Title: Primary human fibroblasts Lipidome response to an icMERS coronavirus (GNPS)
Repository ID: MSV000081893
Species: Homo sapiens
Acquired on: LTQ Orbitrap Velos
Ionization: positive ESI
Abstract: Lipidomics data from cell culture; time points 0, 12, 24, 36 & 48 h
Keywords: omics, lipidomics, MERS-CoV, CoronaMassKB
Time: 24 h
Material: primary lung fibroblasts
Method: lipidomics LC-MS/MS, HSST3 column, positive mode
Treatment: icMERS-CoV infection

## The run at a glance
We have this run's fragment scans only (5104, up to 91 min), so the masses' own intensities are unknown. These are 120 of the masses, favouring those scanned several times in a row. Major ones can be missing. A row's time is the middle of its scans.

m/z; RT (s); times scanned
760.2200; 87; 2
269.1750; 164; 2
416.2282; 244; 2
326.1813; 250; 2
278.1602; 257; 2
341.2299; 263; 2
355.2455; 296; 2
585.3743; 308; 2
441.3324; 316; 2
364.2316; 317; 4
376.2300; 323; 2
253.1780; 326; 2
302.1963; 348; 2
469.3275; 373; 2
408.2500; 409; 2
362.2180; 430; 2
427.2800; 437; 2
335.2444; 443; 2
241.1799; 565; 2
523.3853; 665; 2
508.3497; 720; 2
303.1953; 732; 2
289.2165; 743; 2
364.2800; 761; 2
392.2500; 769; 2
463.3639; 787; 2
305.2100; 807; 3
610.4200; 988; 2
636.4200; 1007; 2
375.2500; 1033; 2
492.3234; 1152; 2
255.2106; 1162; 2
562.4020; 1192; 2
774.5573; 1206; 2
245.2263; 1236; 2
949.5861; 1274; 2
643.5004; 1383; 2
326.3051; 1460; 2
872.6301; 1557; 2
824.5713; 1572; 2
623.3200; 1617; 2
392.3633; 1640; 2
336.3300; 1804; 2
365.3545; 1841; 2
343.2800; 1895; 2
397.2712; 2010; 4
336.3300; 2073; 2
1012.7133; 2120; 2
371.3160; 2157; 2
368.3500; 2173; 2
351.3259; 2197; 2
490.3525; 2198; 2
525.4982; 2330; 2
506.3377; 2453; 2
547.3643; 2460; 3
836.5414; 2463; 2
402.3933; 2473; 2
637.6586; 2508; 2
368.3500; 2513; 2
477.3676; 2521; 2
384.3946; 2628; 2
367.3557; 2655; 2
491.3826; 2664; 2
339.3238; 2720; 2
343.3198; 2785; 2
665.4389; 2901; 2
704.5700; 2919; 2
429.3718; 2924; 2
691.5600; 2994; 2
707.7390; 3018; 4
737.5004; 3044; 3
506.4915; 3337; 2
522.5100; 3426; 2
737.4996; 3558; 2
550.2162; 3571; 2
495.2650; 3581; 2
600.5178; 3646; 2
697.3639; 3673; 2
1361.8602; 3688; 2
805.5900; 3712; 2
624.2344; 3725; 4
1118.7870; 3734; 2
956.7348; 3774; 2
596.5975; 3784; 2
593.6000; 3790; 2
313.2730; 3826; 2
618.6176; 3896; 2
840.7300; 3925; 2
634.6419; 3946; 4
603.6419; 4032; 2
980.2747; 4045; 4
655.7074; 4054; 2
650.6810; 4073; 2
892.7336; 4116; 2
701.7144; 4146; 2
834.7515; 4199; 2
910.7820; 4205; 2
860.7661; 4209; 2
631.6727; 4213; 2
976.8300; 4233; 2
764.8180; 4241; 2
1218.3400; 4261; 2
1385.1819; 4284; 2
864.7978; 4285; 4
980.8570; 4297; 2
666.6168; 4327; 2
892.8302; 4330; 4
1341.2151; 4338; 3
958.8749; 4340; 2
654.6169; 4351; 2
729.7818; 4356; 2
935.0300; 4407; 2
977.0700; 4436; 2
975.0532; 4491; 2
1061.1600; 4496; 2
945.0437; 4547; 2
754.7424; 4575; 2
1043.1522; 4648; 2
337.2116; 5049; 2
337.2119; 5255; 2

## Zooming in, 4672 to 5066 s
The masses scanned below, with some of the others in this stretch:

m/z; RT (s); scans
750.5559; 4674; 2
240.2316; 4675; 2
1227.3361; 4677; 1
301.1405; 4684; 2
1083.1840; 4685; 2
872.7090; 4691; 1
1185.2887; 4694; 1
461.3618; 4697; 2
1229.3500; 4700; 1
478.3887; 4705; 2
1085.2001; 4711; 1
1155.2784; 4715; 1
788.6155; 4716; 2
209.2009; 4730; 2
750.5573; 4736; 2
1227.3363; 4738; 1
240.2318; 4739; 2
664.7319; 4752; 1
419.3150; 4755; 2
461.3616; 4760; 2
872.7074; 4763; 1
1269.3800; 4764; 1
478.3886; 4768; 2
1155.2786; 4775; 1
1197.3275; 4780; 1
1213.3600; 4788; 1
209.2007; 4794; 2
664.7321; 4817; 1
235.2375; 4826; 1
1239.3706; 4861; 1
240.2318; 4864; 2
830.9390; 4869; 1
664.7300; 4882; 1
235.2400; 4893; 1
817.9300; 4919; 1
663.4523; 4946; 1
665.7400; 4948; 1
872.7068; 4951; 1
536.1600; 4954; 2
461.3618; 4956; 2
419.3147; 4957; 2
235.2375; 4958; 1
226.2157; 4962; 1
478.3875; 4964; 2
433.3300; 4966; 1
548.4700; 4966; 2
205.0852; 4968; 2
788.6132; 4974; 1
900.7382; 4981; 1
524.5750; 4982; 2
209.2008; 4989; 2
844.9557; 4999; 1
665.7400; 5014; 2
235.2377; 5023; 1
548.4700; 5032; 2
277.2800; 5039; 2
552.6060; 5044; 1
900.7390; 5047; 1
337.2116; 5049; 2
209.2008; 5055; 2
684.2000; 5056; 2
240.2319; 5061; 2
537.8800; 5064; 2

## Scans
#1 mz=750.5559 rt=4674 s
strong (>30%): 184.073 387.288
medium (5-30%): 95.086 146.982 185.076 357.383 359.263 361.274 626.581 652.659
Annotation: By mass alone: 95.086 C7H11+. No confident formula. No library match.

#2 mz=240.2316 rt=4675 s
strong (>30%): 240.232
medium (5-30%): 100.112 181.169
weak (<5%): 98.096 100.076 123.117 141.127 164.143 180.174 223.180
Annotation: Best ion formula, uncertain: C15H30NO+. Confidence 0.64.
Assigned peaks:
- m/z 100.112 C6H14N+
- m/z 123.117 C9H15+
- m/z 141.127 C9H17O+
- m/z 240.232 precursor

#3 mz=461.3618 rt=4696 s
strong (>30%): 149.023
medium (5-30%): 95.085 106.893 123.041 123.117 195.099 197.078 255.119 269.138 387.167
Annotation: Likely formula C29H48O4 ([M+H]+, ion C29H49O4+). This scan alone may not settle the call. Confidence 0.84.
Assigned peaks:
- m/z 95.085 C7H11+
- m/z 123.117 C9H15+
- m/z 149.023 C8H5O3+
Possible structures for C29H48O4 [M+H]+ (probability):
- 1-O-decyl 2-O-undecyl benzene-1,2-dicarboxylate, CCCCCCCCCCCOC(=O)c1ccccc1C(=O)OCCCCCCCCCC: 18%
- 2-henicosoxycarbonylbenzoic acid, CCCCCCCCCCCCCCCCCCCCCOC(=O)c1ccccc1C(=O)O: 7%
- 1-O-decyl 2-O-(9-methyldecyl) benzene-1,2-dicarboxylate, CCCCCCCCCCOC(=O)c1ccccc1C(=O)OCCCCCCCCC(C)C: 3%
- something else: 72%

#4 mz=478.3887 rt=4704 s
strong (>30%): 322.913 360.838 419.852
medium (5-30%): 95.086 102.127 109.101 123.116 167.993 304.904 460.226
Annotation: Best ion formula, uncertain: C29H52NO4+. This scan alone may not settle the call. Much of the strong signal is not assigned to this ion.

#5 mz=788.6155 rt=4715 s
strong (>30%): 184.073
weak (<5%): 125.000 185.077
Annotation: Likely formula C44H86NO8P ([M+H]+, ion C44H87NO8P+). Confidence 0.99. Class: Glycerophospholipids.
Assigned peaks:
- m/z 184.073 C5H15NO4P+

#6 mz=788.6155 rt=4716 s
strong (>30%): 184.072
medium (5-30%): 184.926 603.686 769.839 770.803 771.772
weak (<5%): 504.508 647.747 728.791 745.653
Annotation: [M+H]+ of PC 36:1, C44H86NO8P (rule-based lipid annotation). Only the total of carbons and double bonds is known.
Assigned peaks:
- m/z 184.072 C5H15NO4P+

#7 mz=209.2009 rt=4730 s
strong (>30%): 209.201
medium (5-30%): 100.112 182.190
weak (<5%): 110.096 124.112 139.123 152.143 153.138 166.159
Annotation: Likely formula C13H24N2 ([M+H]+, ion C13H25N2+). Confidence 0.82.
Assigned peaks:
- m/z 100.112 C6H14N+
- m/z 110.096 C7H12N+
- m/z 124.112 C8H14N+
- m/z 139.123 C8H15N2+
- m/z 152.143 C10H18N+
- m/z 153.138 C9H17N2+
- m/z 166.159 C11H20N+
- m/z 182.190 C12H24N+
- m/z 209.201 precursor

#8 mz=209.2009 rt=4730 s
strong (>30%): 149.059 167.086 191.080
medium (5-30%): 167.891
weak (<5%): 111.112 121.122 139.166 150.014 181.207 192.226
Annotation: Composition C13H25N2+; not identified further. This scan alone may not settle the call. Much of the strong signal is not assigned to this ion.

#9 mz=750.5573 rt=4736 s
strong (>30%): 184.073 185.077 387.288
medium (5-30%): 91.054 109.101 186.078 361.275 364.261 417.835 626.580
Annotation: By mass alone: 109.101 C8H13+, 91.054 C7H7+. No confident formula. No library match.

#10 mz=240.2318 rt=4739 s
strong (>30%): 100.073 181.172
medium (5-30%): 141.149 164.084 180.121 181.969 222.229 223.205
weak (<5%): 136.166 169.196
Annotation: Best ion formula, uncertain: C15H30NO+. This scan alone may not settle the call. Much of the strong signal is not assigned to this ion.

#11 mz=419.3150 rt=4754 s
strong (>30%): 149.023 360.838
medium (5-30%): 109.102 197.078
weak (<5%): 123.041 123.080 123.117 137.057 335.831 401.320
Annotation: Likely formula C26H42O4 ([M+H]+, ion C26H43O4+). Much of the strong signal is not assigned to this ion.

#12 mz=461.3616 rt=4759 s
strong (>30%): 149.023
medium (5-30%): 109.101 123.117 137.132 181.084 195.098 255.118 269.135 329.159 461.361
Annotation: Likely formula C29H48O4 ([M+H]+, ion C29H49O4+). This scan alone may not settle the call. Confidence 0.74.
Assigned peaks:
- m/z 109.101 C8H13+
- m/z 123.117 C9H15+
- m/z 137.132 C10H17+
- m/z 149.023 C8H5O3+
- m/z 461.361 precursor
Possible structures for C29H48O4 [M+H]+ (probability):
- 1-O-decyl 2-O-undecyl benzene-1,2-dicarboxylate, CCCCCCCCCCCOC(=O)c1ccccc1C(=O)OCCCCCCCCCC: 15%
- 2-henicosoxycarbonylbenzoic acid, CCCCCCCCCCCCCCCCCCCCCOC(=O)c1ccccc1C(=O)O: 5%
- something else: 80%

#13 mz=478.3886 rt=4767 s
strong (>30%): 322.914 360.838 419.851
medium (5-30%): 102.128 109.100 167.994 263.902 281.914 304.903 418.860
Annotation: Best ion formula, uncertain: C29H52NO4+. This scan alone may not settle the call. Much of the strong signal is not assigned to this ion.

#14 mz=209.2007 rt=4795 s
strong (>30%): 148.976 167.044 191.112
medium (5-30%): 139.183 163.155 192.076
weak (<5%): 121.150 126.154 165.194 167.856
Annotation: Composition C13H25N2+; not identified further. This scan alone may not settle the call. Much of the strong signal is not assigned to this ion.

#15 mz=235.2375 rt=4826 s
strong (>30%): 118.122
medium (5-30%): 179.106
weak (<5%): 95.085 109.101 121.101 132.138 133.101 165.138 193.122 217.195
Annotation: Composition C12H31N2O2+; not identified further. Confidence 0.97.
Assigned peaks:
- m/z 118.122 C6H16NO+

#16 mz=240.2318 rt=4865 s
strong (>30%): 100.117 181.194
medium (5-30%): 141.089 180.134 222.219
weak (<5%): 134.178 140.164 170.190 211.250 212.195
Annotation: Composition C15H30NO+; not identified further. Confidence 0.91.
Assigned peaks:
- m/z 181.194 C13H25+

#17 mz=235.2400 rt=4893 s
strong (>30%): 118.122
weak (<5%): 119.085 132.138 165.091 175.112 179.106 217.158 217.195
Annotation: Composition C12H31N2O2+; not identified further. Confidence 0.97.
Assigned peaks:
- m/z 118.122 C6H16NO+

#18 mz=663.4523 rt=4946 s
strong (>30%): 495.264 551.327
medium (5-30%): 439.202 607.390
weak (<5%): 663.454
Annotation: [M+H]+ of C42H63O4P; probably Tris(2,4-di-tert-butylphenyl)phosphate, CC(C)(C)c1ccc(OP(=O)(Oc2ccc(C(C)(C)C)cc2C(C)(C)C)Oc2ccc(C(C)(C)C)cc2C(C)(C)C)c(C(C)(C)C)c1 or a near isomer. Confidence 0.75. Class: Organic phosphoric acids and derivatives.
Assigned peaks:
- m/z 439.202 C26H32O4P+
- m/z 495.264 C30H40O4P+
- m/z 551.327 C34H48O4P+
- m/z 607.390 C38H56O4P+
- m/z 663.454 precursor
Possible structures for C42H63O4P [M+H]+ (probability):
- Tris(2,4-di-tert-butylphenyl)phosphate, CC(C)(C)c1ccc(OP(=O)(Oc2ccc(C(C)(C)C)cc2C(C)(C)C)Oc2ccc(C(C)(C)C)cc2C(C)(C)C)c(C(C)(C)C)c1: 49%
- tris(3,5-ditert-butylphenyl) phosphate, CC(C)(C)c1cc(OP(=O)(Oc2cc(C(C)(C)C)cc(C(C)(C)C)c2)Oc2cc(C(C)(C)C)cc(C(C)(C)C)c2)cc(C(C)(C)C)c1: 4%
- something else: 47%

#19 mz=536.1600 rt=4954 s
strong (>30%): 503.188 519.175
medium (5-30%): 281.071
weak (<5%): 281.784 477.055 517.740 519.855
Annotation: Likely siloxane background ion. This scan alone may not settle the call. Confidence 0.93.

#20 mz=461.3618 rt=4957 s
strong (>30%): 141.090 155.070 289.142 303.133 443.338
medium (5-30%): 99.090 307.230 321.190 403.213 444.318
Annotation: Composition C29H49O4+; not identified further. This scan alone may not settle the call. Much of the strong signal is not assigned to this ion.

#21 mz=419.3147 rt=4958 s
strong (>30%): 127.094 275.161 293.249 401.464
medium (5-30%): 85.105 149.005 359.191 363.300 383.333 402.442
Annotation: Best ion formula, uncertain: C26H43O4+. Much of the strong signal is not assigned to this ion.

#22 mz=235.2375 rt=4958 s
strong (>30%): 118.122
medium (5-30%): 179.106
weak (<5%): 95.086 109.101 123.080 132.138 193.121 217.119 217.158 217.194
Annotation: Composition C12H31N2O2+; not identified further. Confidence 0.97.
Assigned peaks:
- m/z 118.122 C6H16NO+

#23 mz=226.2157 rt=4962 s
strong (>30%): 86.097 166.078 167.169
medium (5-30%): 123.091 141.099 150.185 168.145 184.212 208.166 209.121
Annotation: Best ion formula, uncertain: C14H28NO+. This scan alone may not settle the call. Much of the strong signal is not assigned to this ion.

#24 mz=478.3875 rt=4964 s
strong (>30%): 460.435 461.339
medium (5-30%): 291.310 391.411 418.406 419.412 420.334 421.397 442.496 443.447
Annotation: Best ion formula, uncertain: C29H52NO4+. This scan alone may not settle the call. Much of the strong signal is not assigned to this ion.

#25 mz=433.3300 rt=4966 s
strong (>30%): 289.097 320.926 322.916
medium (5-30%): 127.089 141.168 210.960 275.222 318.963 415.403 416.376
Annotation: Best ion formula, uncertain: C27H45O4+. This scan alone may not settle the call. Much of the strong signal is not assigned to this ion.

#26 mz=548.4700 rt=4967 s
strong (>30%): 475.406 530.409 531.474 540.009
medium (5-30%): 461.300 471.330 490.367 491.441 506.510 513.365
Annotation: Best ion formula, uncertain: C34H62NO4+. This scan alone may not settle the call.

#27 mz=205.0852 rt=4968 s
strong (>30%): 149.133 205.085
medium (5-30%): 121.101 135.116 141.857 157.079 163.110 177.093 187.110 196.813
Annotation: Best ion formula, uncertain: C12H13O3+. This scan alone may not settle the call.

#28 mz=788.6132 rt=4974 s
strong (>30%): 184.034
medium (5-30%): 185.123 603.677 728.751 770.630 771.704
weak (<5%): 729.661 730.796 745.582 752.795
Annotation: Best ion formula, uncertain: C44H87NO8P+.

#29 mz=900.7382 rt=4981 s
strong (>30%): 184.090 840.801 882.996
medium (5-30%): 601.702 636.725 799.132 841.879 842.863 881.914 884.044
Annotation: Best ion formula, uncertain: C52H103NO8P+. This scan alone may not settle the call.

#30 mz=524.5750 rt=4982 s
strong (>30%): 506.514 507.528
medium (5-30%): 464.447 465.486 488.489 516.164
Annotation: Composition C35H74NO+; not identified further. This scan alone may not settle the call.

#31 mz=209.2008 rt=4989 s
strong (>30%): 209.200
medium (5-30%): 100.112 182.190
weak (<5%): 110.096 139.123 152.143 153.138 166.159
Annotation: Likely formula C13H24N2 ([M+H]+, ion C13H25N2+). Confidence 0.82.
Assigned peaks:
- m/z 100.112 C6H14N+
- m/z 110.096 C7H12N+
- m/z 139.123 C8H15N2+
- m/z 152.143 C10H18N+
- m/z 153.138 C9H17N2+
- m/z 166.159 C11H20N+
- m/z 182.190 C12H24N+
- m/z 209.200 precursor

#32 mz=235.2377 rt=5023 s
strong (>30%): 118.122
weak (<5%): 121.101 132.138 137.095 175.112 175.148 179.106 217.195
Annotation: Composition C12H31N2O2+; not identified further. Confidence 0.97.
Assigned peaks:
- m/z 118.122 C6H16NO+

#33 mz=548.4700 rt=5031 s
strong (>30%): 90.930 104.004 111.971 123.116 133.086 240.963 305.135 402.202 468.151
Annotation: Best ion formula, uncertain: C34H62NO4+. This scan alone may not settle the call.

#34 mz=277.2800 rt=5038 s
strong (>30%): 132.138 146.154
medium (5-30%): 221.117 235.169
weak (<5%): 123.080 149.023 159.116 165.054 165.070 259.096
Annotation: No confident formula. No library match.

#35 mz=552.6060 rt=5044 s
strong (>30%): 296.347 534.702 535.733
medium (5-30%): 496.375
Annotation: Best ion formula, uncertain: C37H78NO+.

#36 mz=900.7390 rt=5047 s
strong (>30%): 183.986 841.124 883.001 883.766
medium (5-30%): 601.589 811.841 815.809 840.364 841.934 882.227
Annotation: Best ion formula, uncertain: C52H103NO8P+. This scan alone may not settle the call.

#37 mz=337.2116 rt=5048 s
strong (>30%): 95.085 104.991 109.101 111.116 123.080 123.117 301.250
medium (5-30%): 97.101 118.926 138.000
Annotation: By mass alone: 123.117 C9H15+, 111.116 C8H15+, 109.101 C8H13+, 97.101 C7H13+, 95.085 C7H11+. No confident formula. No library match.

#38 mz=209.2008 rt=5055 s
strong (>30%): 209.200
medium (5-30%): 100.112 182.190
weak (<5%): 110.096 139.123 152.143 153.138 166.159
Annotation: Likely formula C13H24N2 ([M+H]+, ion C13H25N2+). Confidence 0.82.
Assigned peaks:
- m/z 100.112 C6H14N+
- m/z 110.096 C7H12N+
- m/z 139.123 C8H15N2+
- m/z 152.143 C10H18N+
- m/z 153.138 C9H17N2+
- m/z 166.159 C11H20N+
- m/z 182.190 C12H24N+
- m/z 209.200 precursor

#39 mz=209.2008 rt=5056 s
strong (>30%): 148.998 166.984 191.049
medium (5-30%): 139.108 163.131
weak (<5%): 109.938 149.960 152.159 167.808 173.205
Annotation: Composition C13H25N2+; not identified further. This scan alone may not settle the call. Much of the strong signal is not assigned to this ion.

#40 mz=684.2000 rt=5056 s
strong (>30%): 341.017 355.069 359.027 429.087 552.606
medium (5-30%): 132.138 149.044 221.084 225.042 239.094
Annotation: Likely siloxane background ion. Confidence 0.95.

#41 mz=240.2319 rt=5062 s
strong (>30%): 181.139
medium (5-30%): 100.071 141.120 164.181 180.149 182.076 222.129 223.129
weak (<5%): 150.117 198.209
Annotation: Best ion formula, uncertain: C15H30NO+. This scan alone may not settle the call. Much of the strong signal is not assigned to this ion.

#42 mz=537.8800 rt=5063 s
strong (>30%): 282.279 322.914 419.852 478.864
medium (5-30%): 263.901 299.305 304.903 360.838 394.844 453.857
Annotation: Likely inorganic or metal-containing ion. Confidence 0.80.

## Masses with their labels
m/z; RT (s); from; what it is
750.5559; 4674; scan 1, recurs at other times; unknown (perhaps background, or a peak's tail)
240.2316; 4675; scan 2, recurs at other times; tentatively C15H30NO+ (perhaps background, or a peak's tail)
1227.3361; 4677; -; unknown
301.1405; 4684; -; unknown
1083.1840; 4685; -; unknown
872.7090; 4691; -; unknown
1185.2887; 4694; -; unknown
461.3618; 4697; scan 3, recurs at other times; probably C29H48O4 [M+H]+ (perhaps background, or a peak's tail)
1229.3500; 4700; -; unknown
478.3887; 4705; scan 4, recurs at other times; tentatively C29H52NO4+ (the spectrum may be mixed) (perhaps background, or a peak's tail)
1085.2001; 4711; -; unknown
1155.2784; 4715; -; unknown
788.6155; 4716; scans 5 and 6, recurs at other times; PC 36:1, C44H86NO8P [M+H]+ (perhaps background, or a peak's tail)
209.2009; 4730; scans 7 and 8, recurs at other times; probably C13H24N2 [M+H]+ (perhaps background, or a peak's tail)
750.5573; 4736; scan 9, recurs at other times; unknown (perhaps background, or a peak's tail)
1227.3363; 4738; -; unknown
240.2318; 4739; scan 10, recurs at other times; tentatively C15H30NO+ (the spectrum may be mixed) (perhaps background, or a peak's tail)
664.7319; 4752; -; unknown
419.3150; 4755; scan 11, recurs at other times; probably C26H42O4 [M+H]+ (the spectrum may be mixed) (perhaps background, or a peak's tail)
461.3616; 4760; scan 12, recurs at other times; probably C29H48O4 [M+H]+ (perhaps background, or a peak's tail)
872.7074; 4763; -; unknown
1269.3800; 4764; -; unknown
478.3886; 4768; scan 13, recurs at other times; tentatively C29H52NO4+ (the spectrum may be mixed) (perhaps background, or a peak's tail)
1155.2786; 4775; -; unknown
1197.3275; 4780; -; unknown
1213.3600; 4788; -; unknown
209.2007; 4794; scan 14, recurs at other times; probably C13H25N2+ (the spectrum may be mixed) (perhaps background, or a peak's tail)
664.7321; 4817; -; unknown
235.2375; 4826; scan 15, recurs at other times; C12H31N2O2+ (perhaps background, or a peak's tail)
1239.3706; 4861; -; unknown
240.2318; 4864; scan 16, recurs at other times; C15H30NO+ (perhaps background, or a peak's tail)
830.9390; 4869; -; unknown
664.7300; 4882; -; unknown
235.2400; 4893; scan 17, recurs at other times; C12H31N2O2+ (perhaps background, or a peak's tail)
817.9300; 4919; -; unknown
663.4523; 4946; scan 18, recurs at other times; likely Tris(2,4-di-tert-butylphenyl)phosphate or an isomer, C42H63O4P [M+H]+, usually a lab contaminant (perhaps background, or a peak's tail)
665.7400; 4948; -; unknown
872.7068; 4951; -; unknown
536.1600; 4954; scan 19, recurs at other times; probably a siloxane background ion (perhaps background, or a peak's tail)
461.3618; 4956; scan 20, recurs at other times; probably C29H49O4+ (the spectrum may be mixed) (perhaps background, or a peak's tail)
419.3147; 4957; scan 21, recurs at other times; tentatively C26H43O4+ (the spectrum may be mixed) (perhaps background, or a peak's tail)
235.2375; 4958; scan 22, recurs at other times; C12H31N2O2+ (perhaps background, or a peak's tail)
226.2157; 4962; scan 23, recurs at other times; tentatively C14H28NO+ (the spectrum may be mixed) (perhaps background, or a peak's tail)
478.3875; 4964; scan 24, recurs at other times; tentatively C29H52NO4+ (the spectrum may be mixed) (perhaps background, or a peak's tail)
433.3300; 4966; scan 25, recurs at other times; tentatively C27H45O4+ (the spectrum may be mixed) (perhaps background, or a peak's tail)
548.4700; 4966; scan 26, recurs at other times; tentatively C34H62NO4+ (perhaps background, or a peak's tail)
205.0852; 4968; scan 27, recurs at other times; tentatively C12H13O3+ (perhaps background, or a peak's tail)
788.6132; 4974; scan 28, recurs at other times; tentatively C44H87NO8P+ (perhaps background, or a peak's tail)
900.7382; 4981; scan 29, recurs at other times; tentatively C52H103NO8P+ (perhaps background, or a peak's tail)
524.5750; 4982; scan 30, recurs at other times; probably C35H74NO+ (perhaps background, or a peak's tail)
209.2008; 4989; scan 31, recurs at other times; probably C13H24N2 [M+H]+ (perhaps background, or a peak's tail)
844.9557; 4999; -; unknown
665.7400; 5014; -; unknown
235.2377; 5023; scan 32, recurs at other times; C12H31N2O2+ (perhaps background, or a peak's tail)
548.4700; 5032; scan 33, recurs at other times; tentatively C34H62NO4+ (perhaps background, or a peak's tail)
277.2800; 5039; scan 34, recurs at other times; unknown (perhaps background, or a peak's tail)
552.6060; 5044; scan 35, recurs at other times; tentatively C37H78NO+ (perhaps background, or a peak's tail)
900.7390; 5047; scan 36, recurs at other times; tentatively C52H103NO8P+ (perhaps background, or a peak's tail)
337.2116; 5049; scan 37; unknown
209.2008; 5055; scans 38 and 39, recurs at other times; probably C13H24N2 [M+H]+ (perhaps background, or a peak's tail)
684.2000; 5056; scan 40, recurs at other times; probably a siloxane background ion (perhaps background, or a peak's tail)
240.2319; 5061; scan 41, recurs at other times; tentatively C15H30NO+ (the spectrum may be mixed) (perhaps background, or a peak's tail)
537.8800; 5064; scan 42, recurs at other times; probably an inorganic or metal-containing ion (perhaps background, or a peak's tail)